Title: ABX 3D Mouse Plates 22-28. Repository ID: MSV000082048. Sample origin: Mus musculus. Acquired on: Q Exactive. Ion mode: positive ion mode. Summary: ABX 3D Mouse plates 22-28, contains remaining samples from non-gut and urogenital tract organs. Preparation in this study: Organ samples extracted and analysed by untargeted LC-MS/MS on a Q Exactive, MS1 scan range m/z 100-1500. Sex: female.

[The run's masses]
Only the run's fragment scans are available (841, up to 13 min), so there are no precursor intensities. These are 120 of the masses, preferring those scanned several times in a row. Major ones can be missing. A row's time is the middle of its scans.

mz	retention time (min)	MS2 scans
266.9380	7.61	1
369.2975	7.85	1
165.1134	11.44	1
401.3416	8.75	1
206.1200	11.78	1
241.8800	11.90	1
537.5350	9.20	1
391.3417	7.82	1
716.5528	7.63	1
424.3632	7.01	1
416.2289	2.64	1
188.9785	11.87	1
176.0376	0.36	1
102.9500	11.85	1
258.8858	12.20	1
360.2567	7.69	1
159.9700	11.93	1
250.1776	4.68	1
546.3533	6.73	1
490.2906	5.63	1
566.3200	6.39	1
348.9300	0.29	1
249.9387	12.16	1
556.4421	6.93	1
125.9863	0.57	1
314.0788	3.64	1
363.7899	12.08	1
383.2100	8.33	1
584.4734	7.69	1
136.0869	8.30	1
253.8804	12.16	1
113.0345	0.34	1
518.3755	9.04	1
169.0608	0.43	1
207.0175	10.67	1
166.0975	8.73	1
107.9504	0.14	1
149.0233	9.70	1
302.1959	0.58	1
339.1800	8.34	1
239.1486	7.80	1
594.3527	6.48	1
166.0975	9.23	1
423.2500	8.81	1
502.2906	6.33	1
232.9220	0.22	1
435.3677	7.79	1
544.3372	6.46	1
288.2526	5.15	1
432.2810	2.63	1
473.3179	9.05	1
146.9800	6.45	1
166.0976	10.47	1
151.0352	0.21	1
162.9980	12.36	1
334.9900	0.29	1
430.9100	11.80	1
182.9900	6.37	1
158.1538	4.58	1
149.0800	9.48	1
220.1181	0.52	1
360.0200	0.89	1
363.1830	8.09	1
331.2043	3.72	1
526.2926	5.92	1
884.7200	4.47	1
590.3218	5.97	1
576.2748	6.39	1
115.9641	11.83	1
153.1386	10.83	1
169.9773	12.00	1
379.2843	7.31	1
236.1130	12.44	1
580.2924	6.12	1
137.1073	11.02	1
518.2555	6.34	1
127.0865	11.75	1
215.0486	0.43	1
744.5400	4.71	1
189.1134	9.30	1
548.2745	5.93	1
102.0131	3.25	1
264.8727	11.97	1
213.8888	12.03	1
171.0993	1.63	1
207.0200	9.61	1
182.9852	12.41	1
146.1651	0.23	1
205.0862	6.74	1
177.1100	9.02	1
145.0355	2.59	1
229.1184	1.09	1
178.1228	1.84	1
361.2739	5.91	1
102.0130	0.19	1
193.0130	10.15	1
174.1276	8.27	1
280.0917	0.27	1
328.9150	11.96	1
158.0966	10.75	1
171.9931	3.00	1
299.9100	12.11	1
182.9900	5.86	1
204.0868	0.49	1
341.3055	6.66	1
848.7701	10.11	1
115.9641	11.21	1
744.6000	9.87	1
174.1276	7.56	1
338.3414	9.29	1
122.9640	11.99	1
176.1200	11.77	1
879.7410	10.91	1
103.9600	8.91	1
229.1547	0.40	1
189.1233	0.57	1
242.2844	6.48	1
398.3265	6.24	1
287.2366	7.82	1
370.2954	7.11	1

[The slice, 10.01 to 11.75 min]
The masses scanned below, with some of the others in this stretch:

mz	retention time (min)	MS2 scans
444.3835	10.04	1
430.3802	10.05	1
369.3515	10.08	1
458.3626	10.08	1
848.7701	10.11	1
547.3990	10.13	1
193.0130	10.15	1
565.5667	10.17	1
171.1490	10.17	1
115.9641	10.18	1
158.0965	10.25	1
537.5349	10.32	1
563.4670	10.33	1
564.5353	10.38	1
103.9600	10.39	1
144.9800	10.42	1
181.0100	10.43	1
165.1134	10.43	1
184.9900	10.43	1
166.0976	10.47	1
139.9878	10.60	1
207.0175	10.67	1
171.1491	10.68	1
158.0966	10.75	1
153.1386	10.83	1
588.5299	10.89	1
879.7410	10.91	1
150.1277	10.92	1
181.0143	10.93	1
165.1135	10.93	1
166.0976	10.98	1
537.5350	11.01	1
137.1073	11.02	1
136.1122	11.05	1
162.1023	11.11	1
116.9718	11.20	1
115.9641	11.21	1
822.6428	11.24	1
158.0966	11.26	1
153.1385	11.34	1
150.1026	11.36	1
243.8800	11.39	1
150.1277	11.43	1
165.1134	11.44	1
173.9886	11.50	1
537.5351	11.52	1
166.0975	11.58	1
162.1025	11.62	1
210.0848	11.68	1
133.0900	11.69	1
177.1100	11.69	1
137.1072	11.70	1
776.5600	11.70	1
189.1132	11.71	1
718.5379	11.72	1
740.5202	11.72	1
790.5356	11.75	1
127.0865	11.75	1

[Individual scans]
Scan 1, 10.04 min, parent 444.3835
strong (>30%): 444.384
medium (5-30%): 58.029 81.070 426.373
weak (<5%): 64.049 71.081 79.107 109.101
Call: Tentative composition C29H50NO2+.

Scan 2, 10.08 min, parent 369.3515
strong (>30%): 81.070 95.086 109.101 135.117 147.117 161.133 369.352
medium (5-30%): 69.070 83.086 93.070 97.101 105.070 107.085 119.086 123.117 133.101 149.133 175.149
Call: Composition C27H45+; not identified further.

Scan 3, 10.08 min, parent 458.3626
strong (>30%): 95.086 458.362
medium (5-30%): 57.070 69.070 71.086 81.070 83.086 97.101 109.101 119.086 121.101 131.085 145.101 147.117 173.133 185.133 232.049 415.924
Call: Composition C29H48NO3+; not identified further.

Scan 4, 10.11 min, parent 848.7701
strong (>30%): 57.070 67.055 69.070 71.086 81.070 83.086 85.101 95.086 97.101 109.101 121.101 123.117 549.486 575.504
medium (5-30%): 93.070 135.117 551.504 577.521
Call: Lipid: TG 50:2 (C53H98O6, [M+NH4]+).

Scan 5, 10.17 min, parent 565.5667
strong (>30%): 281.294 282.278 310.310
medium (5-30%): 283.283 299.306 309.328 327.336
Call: [M+H]+ of C36H72N2O2; probably N-[2-(hexadecanoylamino)ethyl]octadecanamide, CCCCCCCCCCCCCCCCCC(=O)NCCNC(=O)CCCCCCCCCCCCCCC or a near isomer.

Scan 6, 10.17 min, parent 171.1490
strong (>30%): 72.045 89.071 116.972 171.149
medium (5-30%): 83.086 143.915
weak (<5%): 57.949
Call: [M+H]+ of C9H18N2O; best candidate, uncertain: 3-Cyclohexyl-1,1-dimethylurea, CN(C)C(=O)NC1CCCCC1.
Possible structures for C9H18N2O [M+H]+ (probability):
3-Cyclohexyl-1,1-dimethylurea, CN(C)C(=O)NC1CCCCC1: 57%
not listed: 43%

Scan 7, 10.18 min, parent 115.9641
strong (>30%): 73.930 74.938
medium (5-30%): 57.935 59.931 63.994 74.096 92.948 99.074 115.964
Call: Likely inorganic or metal-containing ion.

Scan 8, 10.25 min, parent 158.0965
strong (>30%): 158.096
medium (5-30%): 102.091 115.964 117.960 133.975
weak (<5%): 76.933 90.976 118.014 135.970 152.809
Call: Likely inorganic or metal-containing ion.

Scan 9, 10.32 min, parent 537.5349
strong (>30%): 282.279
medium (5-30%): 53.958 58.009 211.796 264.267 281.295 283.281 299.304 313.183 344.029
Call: [M+H]+ of C34H68N2O2; a weak lead is N-[2-(hexadecanoylamino)ethyl]hexadecanamide, CCCCCCCCCCCCCCCC(=O)NCCNC(=O)CCCCCCCCCCCCCCC or something close to it. This scan alone may not settle the call.

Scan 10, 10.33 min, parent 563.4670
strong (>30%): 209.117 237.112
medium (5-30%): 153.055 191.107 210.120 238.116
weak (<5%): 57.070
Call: Composition C35H63O5+; not identified further.

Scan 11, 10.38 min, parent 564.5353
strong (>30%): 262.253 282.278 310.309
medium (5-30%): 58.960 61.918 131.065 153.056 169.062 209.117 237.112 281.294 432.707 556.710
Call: Tentatively the lipid Cer 36:2;O2 (C36H69NO3, [M+H]+). This scan alone may not settle the call.

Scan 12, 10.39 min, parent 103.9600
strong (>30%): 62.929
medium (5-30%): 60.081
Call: Likely inorganic or metal-containing ion. This scan alone may not settle the call.

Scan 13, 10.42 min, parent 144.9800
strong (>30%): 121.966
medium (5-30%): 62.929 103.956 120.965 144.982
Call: Likely inorganic or metal-containing ion.

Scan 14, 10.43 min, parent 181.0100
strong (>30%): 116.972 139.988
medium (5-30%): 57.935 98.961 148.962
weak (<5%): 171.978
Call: Likely inorganic or metal-containing ion.

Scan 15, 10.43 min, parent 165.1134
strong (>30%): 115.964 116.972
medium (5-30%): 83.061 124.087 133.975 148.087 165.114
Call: Tentative composition C8H13N4+. This scan alone may not settle the call. Much of the strong signal is not assigned to this ion.

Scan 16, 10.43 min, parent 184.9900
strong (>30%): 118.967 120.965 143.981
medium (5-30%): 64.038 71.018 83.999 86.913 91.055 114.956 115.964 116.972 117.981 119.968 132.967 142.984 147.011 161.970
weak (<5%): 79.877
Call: Likely inorganic or metal-containing ion.

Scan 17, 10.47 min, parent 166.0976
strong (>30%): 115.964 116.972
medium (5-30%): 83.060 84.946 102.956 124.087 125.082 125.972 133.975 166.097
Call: Composition C8H12N3O+; not identified further. This scan alone may not settle the call. Much of the strong signal is not assigned to this ion.

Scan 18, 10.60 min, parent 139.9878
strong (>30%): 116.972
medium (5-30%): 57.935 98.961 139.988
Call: Likely inorganic or metal-containing ion.

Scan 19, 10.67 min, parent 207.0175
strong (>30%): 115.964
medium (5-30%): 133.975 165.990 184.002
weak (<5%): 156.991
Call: Likely inorganic or metal-containing ion. This scan alone may not settle the call.

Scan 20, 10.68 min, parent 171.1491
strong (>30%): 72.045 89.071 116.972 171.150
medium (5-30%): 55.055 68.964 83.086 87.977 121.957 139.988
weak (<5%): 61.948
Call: [M+H]+ of C9H18N2O; best candidate, uncertain: 3-Cyclohexyl-1,1-dimethylurea, CN(C)C(=O)NC1CCCCC1.
Possible structures for C9H18N2O [M+H]+ (probability):
3-Cyclohexyl-1,1-dimethylurea, CN(C)C(=O)NC1CCCCC1: 56%
not listed: 44%

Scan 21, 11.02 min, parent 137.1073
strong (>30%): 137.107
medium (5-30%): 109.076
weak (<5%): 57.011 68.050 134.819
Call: Ion C8H13N2+, likely [M+H]+ of C8H12N2; structure open.
Possible structures (probability):
2-ethyl-3,5-dimethylpyrazine, CCc1ncc(C)nc1C as [M+H]+: 31%
1-ethyl-3,5-dimethylpyrazin-1-ium, CC[n+]1cc(C)nc(C)c1 as [M]+: 8%
2-cyclobutyl-1-methylimidazole, Cn1ccnc1C1CCC1 as [M+H]+: 5%
not listed: 56%

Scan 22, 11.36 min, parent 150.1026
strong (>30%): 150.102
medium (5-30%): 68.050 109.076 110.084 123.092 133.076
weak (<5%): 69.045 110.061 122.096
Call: Composition C8H12N3+; not identified further.

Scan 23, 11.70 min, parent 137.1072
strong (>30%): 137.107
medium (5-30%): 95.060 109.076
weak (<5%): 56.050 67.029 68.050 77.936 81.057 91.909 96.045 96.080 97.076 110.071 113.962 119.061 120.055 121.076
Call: Composition C8H13N2+; not identified further.
Possible structures for C8H12N2 [M+H]+ (probability):
2-ethyl-3,5-dimethylpyrazine, CCc1ncc(C)nc1C: 14%
2,3,5,6-Tetramethylpyrazine, Cc1nc(C)c(C)nc1C: 6%
3-Ethyl-2,5-dimethylpyrazine, CCc1nc(C)cnc1C: 6%
2-Isopropyl-5-methylpyrazine, Cc1cnc(C(C)C)cn1: 4%
5-Ethyl-2,3-dimethylpyrazine, CCc1cnc(C)c(C)n1: 3%
not listed: 67%

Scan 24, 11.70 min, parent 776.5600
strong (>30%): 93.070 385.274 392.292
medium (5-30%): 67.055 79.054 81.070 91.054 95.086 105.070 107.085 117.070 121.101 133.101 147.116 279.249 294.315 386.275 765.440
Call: Composition C45H79NO7P+; not identified further.

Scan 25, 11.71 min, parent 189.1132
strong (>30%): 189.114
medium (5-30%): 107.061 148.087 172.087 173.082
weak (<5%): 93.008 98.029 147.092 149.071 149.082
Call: Composition C10H13N4+; not identified further.

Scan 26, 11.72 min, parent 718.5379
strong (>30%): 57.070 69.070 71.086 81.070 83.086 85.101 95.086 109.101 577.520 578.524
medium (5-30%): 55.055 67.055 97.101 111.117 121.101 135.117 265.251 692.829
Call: [M+H]+ of PE 34:1, C39H76NO8P (rule-based lipid annotation).

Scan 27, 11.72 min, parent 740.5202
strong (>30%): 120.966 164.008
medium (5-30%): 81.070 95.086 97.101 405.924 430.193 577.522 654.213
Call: Elutes with scan 26, and the two masses fit one molecule, C39H76NO8P, as [M+H]+ there and [M+Na]+ here. That would make the ion C39H76NNaO8P+.

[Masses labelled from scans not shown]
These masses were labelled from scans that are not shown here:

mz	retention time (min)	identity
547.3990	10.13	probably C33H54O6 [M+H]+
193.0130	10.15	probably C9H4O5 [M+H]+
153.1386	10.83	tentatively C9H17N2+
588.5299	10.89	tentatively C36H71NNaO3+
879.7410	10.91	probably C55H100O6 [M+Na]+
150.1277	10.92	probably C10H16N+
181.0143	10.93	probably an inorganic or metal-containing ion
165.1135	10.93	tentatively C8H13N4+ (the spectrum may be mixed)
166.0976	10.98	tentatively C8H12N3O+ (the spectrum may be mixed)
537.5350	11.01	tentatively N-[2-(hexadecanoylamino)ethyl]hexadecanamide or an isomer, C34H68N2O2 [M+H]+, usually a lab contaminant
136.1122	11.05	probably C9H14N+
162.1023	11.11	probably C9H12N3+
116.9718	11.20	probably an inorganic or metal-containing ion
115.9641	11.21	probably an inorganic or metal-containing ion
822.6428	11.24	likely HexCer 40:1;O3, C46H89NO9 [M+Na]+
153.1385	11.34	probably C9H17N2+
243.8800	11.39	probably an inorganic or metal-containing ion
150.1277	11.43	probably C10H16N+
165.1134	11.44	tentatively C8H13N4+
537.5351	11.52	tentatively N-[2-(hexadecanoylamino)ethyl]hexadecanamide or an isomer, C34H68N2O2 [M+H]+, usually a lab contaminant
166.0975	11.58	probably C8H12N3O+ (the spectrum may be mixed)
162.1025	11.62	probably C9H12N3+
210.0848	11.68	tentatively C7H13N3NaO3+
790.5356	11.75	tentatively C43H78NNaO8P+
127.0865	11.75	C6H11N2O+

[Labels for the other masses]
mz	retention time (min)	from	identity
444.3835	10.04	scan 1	tentatively C29H50NO2+
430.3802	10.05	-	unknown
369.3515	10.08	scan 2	C27H45+
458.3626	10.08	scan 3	C29H48NO3+
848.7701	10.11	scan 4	TG 50:2, C53H98O6 [M+NH4]+
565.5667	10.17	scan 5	likely N-[2-(hexadecanoylamino)ethyl]octadecanamide or an isomer, C36H72N2O2 [M+H]+, usually a lab contaminant
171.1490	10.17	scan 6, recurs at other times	tentatively 3-Cyclohexyl-1,1-dimethylurea, C9H18N2O [M+H]+ (perhaps background, or a peak's tail)
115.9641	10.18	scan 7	probably an inorganic or metal-containing ion
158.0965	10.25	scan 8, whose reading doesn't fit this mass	unknown
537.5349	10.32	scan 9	tentatively N-[2-(hexadecanoylamino)ethyl]hexadecanamide or an isomer, C34H68N2O2 [M+H]+, usually a lab contaminant
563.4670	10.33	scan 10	C35H63O5+
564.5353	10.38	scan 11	tentatively Cer 36:2;O2, C36H69NO3 [M+H]+
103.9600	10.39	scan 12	probably an inorganic or metal-containing ion
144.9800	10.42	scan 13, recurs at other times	probably an inorganic or metal-containing ion (perhaps background, or a peak's tail)
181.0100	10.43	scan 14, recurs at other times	probably an inorganic or metal-containing ion (perhaps background, or a peak's tail)
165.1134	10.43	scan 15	tentatively C8H13N4+ (the spectrum may be mixed)
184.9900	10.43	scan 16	probably an inorganic or metal-containing ion
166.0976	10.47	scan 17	probably C8H12N3O+ (the spectrum may be mixed)
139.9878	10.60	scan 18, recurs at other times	probably an inorganic or metal-containing ion (perhaps background, or a peak's tail)
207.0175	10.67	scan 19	probably an inorganic or metal-containing ion
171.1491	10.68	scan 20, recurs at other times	tentatively 3-Cyclohexyl-1,1-dimethylurea, C9H18N2O [M+H]+ (perhaps background, or a peak's tail)
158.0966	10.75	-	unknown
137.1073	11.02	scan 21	probably C8H12N2 [M+H]+
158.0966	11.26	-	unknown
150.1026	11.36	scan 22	C8H12N3+
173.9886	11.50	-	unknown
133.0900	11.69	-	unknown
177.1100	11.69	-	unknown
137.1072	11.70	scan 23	C8H13N2+
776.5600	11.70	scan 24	C45H79NO7P+
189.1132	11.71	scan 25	C10H13N4+
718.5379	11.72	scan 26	PE 34:1, C39H76NO8P [M+H]+
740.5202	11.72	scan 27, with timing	probably [M+Na]+ of the molecule that gives 718.5379 (PE 34:1)

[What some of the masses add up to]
- At 11.72 min, 2 masses probably come from one molecule, PE 34:1 (C39H76NO8P): 718.5379 [M+H]+ and 740.5202 [M+Na]+.